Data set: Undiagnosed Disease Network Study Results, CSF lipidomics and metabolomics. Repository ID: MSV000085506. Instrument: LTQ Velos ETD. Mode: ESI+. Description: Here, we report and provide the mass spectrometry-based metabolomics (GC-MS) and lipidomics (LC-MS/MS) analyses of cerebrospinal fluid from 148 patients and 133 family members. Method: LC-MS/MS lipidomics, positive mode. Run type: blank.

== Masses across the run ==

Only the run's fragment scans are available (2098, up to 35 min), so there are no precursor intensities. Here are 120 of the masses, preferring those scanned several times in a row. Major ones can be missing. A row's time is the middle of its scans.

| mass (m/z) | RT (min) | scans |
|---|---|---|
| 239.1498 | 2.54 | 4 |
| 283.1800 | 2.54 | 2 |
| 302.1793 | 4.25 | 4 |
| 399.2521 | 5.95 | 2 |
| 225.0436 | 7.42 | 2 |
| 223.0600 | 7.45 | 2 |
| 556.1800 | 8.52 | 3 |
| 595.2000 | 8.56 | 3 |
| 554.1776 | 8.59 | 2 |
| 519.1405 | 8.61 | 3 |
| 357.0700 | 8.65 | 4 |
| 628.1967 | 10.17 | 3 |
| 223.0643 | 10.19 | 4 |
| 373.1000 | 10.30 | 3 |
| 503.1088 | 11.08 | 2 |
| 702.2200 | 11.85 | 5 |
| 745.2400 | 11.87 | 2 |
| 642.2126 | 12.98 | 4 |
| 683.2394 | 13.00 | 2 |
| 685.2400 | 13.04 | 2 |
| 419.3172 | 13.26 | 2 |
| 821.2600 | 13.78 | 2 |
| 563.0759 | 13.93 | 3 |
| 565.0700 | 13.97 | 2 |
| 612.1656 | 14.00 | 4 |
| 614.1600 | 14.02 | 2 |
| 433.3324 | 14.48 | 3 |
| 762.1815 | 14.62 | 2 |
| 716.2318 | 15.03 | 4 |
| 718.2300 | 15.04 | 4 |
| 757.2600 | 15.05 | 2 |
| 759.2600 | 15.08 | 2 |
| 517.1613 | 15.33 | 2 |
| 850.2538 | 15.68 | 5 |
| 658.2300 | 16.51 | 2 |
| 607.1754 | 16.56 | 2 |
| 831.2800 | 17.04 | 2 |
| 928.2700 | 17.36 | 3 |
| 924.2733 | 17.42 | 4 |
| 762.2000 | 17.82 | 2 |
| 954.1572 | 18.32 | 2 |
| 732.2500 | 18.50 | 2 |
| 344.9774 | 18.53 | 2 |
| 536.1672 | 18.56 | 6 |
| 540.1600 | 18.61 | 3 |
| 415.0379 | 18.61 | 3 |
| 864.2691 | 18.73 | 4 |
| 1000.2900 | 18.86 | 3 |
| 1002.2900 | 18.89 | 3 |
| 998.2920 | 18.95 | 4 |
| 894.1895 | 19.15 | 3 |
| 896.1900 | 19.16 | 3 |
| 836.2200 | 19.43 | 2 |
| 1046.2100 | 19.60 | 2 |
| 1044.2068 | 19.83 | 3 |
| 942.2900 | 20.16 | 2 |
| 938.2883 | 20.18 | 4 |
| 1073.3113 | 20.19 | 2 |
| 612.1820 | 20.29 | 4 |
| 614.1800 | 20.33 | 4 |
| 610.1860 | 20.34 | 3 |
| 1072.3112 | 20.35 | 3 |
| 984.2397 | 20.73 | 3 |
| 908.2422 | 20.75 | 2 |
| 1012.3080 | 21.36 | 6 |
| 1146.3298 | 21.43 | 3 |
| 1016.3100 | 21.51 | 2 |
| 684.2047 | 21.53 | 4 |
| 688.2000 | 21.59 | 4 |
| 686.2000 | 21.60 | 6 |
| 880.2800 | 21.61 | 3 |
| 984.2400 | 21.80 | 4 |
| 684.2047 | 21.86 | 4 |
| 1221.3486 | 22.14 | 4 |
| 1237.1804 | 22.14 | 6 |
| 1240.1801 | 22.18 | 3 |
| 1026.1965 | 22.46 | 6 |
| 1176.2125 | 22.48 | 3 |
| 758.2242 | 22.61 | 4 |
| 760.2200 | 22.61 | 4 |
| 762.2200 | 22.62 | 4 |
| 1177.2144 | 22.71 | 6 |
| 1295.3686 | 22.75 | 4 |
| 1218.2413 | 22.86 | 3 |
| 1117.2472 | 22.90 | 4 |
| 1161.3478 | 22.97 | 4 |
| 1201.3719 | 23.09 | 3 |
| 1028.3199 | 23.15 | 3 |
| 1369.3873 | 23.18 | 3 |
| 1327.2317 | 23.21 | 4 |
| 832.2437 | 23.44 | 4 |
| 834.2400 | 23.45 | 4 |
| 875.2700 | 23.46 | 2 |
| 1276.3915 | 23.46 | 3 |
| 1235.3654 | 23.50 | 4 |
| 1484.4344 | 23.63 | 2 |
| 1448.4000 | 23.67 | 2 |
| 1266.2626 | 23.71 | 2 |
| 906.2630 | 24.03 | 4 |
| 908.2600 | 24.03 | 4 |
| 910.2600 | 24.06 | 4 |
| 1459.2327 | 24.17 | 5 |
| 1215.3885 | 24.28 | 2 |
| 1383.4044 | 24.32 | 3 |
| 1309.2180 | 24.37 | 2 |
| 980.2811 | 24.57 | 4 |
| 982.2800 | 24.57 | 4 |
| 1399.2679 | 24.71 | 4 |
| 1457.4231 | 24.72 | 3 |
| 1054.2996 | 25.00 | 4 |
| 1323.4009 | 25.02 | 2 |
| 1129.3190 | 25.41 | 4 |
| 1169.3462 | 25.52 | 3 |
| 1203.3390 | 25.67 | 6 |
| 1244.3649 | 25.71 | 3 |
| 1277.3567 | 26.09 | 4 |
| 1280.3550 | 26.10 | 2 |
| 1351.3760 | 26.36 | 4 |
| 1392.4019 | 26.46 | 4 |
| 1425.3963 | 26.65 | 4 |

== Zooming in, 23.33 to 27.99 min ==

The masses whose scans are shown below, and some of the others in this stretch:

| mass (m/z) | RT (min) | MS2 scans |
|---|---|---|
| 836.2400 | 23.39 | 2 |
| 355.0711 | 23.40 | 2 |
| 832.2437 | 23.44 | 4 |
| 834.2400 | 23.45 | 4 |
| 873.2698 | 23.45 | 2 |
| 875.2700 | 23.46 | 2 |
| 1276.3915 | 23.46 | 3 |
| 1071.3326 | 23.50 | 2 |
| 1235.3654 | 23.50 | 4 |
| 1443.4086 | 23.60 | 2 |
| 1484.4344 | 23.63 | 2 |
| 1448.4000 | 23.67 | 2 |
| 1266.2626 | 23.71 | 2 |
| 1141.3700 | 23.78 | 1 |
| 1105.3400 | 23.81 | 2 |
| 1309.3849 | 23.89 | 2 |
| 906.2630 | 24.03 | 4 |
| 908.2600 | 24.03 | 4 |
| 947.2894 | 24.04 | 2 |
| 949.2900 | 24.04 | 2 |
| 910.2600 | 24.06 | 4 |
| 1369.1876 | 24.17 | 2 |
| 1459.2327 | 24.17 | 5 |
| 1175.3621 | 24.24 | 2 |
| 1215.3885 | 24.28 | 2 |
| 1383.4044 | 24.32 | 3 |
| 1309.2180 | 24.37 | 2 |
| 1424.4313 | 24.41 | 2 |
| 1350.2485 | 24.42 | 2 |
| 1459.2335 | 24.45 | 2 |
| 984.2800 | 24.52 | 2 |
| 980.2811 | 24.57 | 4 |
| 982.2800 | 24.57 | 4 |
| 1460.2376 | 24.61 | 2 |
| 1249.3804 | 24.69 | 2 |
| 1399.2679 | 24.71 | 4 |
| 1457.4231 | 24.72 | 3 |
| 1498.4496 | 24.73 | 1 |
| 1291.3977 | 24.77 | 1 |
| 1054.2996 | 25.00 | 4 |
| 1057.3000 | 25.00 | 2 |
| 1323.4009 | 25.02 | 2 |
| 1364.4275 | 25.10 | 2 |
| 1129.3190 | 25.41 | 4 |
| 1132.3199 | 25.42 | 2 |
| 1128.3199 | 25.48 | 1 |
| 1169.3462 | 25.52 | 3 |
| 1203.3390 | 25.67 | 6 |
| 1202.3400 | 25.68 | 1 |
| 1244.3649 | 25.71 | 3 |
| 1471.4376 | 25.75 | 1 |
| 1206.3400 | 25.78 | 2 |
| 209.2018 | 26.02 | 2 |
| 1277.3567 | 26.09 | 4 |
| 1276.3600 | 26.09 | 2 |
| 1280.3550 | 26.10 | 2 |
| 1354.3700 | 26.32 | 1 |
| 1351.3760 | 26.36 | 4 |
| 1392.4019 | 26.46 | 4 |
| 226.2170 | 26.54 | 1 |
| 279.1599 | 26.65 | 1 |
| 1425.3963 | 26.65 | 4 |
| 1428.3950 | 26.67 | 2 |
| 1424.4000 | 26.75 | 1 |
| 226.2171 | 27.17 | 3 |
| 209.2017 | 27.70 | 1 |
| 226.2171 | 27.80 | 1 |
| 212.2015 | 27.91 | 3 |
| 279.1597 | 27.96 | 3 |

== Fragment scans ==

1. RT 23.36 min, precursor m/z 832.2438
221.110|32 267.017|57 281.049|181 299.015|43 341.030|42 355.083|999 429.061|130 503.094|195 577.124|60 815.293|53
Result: Likely siloxane background ion. A better scan would help confirm this. Confidence 0.93.

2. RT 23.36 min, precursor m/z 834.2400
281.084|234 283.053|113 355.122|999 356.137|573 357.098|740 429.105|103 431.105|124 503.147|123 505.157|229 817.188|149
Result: Likely siloxane background ion. A better scan would help confirm this. Confidence 0.93.

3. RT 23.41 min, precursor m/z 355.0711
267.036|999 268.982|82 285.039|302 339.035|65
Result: Likely siloxane background ion. A better scan would help confirm this. Confidence 0.93.

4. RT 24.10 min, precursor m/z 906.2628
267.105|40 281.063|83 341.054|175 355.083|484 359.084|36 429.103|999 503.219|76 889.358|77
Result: Likely siloxane background ion. A better scan would help confirm this. Confidence 0.93.

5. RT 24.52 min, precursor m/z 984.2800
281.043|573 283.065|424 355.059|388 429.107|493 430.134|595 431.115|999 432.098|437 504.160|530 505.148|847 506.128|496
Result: Likely siloxane background ion. A better scan would help confirm this. Confidence 0.93.

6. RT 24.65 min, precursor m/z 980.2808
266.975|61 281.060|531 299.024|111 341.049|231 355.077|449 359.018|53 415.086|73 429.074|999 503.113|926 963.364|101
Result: Likely siloxane background ion. A better scan would help confirm this. Confidence 0.93.

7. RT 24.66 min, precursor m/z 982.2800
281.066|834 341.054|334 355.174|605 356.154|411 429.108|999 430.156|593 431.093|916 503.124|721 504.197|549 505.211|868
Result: Likely siloxane background ion. A better scan would help confirm this. Confidence 0.93.

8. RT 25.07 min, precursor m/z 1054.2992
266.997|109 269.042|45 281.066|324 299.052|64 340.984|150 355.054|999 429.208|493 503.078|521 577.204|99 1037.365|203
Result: Likely siloxane background ion. A better scan would help confirm this. Confidence 0.93.

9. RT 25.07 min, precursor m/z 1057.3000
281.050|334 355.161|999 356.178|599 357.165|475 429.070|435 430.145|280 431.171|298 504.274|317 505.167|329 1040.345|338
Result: Likely siloxane background ion. A better scan would help confirm this. Confidence 0.93.

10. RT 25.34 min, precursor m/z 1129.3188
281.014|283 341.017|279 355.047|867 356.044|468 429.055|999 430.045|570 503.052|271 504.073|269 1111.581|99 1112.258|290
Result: Likely siloxane background ion. A better scan would help confirm this. Confidence 0.93.

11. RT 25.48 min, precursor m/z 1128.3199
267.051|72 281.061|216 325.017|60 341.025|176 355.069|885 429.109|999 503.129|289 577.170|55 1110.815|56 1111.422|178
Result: Likely siloxane background ion. A better scan would help confirm this. Confidence 0.93.

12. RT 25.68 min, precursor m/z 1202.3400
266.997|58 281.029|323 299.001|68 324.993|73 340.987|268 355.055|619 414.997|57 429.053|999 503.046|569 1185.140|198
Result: Likely siloxane background ion. A better scan would help confirm this. Confidence 0.93.

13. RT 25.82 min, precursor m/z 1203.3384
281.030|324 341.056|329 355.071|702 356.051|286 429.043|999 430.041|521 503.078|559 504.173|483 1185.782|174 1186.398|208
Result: Likely siloxane background ion. A better scan would help confirm this. Confidence 0.93.

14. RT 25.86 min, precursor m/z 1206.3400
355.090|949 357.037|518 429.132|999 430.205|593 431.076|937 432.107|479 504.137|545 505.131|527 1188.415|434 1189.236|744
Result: Likely siloxane background ion. A better scan would help confirm this. Confidence 0.88.

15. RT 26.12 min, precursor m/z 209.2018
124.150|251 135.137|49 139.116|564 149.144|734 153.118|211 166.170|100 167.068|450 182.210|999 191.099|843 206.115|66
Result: Composition C13H25N2+; not identified further. A better scan would help confirm this.

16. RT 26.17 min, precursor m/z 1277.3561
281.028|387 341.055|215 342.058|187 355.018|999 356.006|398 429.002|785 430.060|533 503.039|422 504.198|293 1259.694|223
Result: Likely siloxane background ion. A better scan would help confirm this. Confidence 0.93.

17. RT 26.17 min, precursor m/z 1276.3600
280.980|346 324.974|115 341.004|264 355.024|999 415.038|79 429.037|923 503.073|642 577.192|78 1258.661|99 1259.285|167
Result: Likely siloxane background ion. A better scan would help confirm this. Confidence 0.91.

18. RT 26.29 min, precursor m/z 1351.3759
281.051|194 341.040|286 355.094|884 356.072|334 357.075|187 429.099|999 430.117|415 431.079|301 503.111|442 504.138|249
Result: Likely siloxane background ion. A better scan would help confirm this. Confidence 0.93.

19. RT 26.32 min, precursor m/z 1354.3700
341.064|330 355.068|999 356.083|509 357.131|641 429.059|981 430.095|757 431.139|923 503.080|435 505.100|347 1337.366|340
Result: Likely siloxane background ion. A better scan would help confirm this. Confidence 0.93.

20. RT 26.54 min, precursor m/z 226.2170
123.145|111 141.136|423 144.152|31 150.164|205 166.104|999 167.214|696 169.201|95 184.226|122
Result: Best ion formula, uncertain: C14H28NO+. A better scan would help confirm this.

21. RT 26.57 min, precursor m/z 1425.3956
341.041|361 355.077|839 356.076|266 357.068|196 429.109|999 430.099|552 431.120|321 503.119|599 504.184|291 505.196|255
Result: Likely siloxane background ion. A better scan would help confirm this. Confidence 0.93.

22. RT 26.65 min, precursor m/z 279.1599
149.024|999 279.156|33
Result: Likely formula C16H22O4 ([M+H]+, ion C16H23O4+). Confidence 0.83. Class: Benzene and substituted derivatives.
Peak formulas, by exact mass: 279.156 precursor; 149.024 C8H5O3+ loss of C8H18O
Possible structures for C16H22O4 [M+H]+ (probability): Octyl hydrogen phthalate, CCCCCCCCOC(=O)c1ccccc1C(=O)O: 25%; Diisobutyl phthalate, CC(C)COC(=O)c1ccccc1C(=O)OCC(C)C: 6%; Dibutyl phthalate, CCCCOC(=O)c1ccccc1C(=O)OCCCC: 6%; other: 63%

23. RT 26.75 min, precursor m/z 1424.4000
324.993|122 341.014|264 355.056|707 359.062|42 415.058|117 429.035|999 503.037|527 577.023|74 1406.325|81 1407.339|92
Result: Likely siloxane background ion. A better scan would help confirm this. Confidence 0.93.

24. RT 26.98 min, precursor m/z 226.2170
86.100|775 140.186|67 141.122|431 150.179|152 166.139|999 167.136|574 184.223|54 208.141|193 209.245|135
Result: Best ion formula, uncertain: C14H28NO+. A better scan would help confirm this.

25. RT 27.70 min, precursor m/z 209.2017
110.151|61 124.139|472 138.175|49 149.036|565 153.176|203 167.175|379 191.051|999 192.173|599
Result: Best ion formula, uncertain: C13H25N2+. A better scan would help confirm this.

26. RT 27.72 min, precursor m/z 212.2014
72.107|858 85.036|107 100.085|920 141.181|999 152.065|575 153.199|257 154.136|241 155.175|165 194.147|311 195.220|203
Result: Best ion formula, uncertain: C13H26NO+.

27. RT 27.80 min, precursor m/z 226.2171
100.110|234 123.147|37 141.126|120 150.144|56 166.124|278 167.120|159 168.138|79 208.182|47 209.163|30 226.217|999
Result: Best ion formula, uncertain: C14H28NO+. A better scan would help confirm this.

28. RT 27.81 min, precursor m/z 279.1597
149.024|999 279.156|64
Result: Likely formula C16H22O4 ([M+H]+, ion C16H23O4+). Confidence 0.83. Class: Benzene and substituted derivatives.
Peak formulas, by exact mass: 279.156 precursor; 149.024 C8H5O3+ loss of C8H18O
Possible structures for C16H22O4 [M+H]+ (probability): Octyl hydrogen phthalate, CCCCCCCCOC(=O)c1ccccc1C(=O)O: 25%; Diisobutyl phthalate, CC(C)COC(=O)c1ccccc1C(=O)OCC(C)C: 6%; Dibutyl phthalate, CCCCOC(=O)c1ccccc1C(=O)OCCCC: 5%; other: 64%

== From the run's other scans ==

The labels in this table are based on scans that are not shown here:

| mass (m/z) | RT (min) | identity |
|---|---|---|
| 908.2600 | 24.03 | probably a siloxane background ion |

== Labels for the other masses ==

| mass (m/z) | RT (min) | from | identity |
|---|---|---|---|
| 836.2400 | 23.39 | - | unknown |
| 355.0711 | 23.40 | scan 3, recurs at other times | probably a siloxane background ion (perhaps background, or a peak's tail) |
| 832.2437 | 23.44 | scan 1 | probably a siloxane background ion |
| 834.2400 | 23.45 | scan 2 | probably a siloxane background ion |
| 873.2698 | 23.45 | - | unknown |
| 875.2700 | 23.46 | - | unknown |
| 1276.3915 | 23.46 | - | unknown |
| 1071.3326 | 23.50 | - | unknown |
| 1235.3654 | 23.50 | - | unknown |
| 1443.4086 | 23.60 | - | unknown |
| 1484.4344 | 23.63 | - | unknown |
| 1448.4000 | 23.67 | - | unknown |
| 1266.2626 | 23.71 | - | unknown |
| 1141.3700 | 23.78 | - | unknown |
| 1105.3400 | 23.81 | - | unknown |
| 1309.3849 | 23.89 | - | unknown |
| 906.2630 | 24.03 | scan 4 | probably a siloxane background ion |
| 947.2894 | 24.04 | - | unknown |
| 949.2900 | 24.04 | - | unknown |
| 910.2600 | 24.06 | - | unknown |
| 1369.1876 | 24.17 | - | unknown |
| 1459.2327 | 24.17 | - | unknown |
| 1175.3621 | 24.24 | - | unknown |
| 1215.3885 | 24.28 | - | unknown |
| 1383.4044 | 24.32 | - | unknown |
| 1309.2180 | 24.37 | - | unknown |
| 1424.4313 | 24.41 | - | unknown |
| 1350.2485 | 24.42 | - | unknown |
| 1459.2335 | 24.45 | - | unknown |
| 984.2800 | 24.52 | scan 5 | probably a siloxane background ion |
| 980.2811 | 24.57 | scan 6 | probably a siloxane background ion |
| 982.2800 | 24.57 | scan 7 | probably a siloxane background ion |
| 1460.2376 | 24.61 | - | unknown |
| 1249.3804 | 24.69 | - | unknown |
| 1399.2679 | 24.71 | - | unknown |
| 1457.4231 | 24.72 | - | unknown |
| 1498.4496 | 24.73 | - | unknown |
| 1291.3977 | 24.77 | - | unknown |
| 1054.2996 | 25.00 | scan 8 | probably a siloxane background ion |
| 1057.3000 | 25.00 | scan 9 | probably a siloxane background ion |
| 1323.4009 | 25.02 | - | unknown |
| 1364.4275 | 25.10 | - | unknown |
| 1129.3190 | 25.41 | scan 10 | probably a siloxane background ion |
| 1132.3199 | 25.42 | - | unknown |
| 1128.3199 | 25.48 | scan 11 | probably a siloxane background ion |
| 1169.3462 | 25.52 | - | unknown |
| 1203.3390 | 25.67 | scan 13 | probably a siloxane background ion |
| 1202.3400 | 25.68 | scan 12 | probably a siloxane background ion |
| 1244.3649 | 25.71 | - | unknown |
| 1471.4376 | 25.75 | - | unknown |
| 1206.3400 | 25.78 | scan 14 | probably a siloxane background ion |
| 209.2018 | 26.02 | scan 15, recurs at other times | probably C13H25N2+ (perhaps background, or a peak's tail) |
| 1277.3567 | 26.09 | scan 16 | probably a siloxane background ion |
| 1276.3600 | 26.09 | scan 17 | probably a siloxane background ion |
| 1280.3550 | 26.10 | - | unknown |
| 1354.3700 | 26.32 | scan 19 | probably a siloxane background ion |
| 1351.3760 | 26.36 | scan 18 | probably a siloxane background ion |
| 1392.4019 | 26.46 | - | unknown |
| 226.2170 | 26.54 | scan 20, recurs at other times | tentatively C14H28NO+ (perhaps background, or a peak's tail) |
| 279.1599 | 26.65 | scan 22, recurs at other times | probably C16H22O4 [M+H]+ (perhaps background, or a peak's tail) |
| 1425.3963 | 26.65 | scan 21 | probably a siloxane background ion |
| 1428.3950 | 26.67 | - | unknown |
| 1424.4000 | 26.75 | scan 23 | probably a siloxane background ion |
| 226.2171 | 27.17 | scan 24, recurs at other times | tentatively C14H28NO+ (perhaps background, or a peak's tail) |
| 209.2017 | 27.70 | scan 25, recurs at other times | tentatively C13H25N2+ (perhaps background, or a peak's tail) |
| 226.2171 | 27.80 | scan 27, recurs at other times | tentatively C14H28NO+ (perhaps background, or a peak's tail) |
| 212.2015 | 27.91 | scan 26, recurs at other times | tentatively C13H26NO+ (perhaps background, or a peak's tail) |
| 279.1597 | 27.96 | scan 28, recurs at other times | probably C16H22O4 [M+H]+ (perhaps background, or a peak's tail) |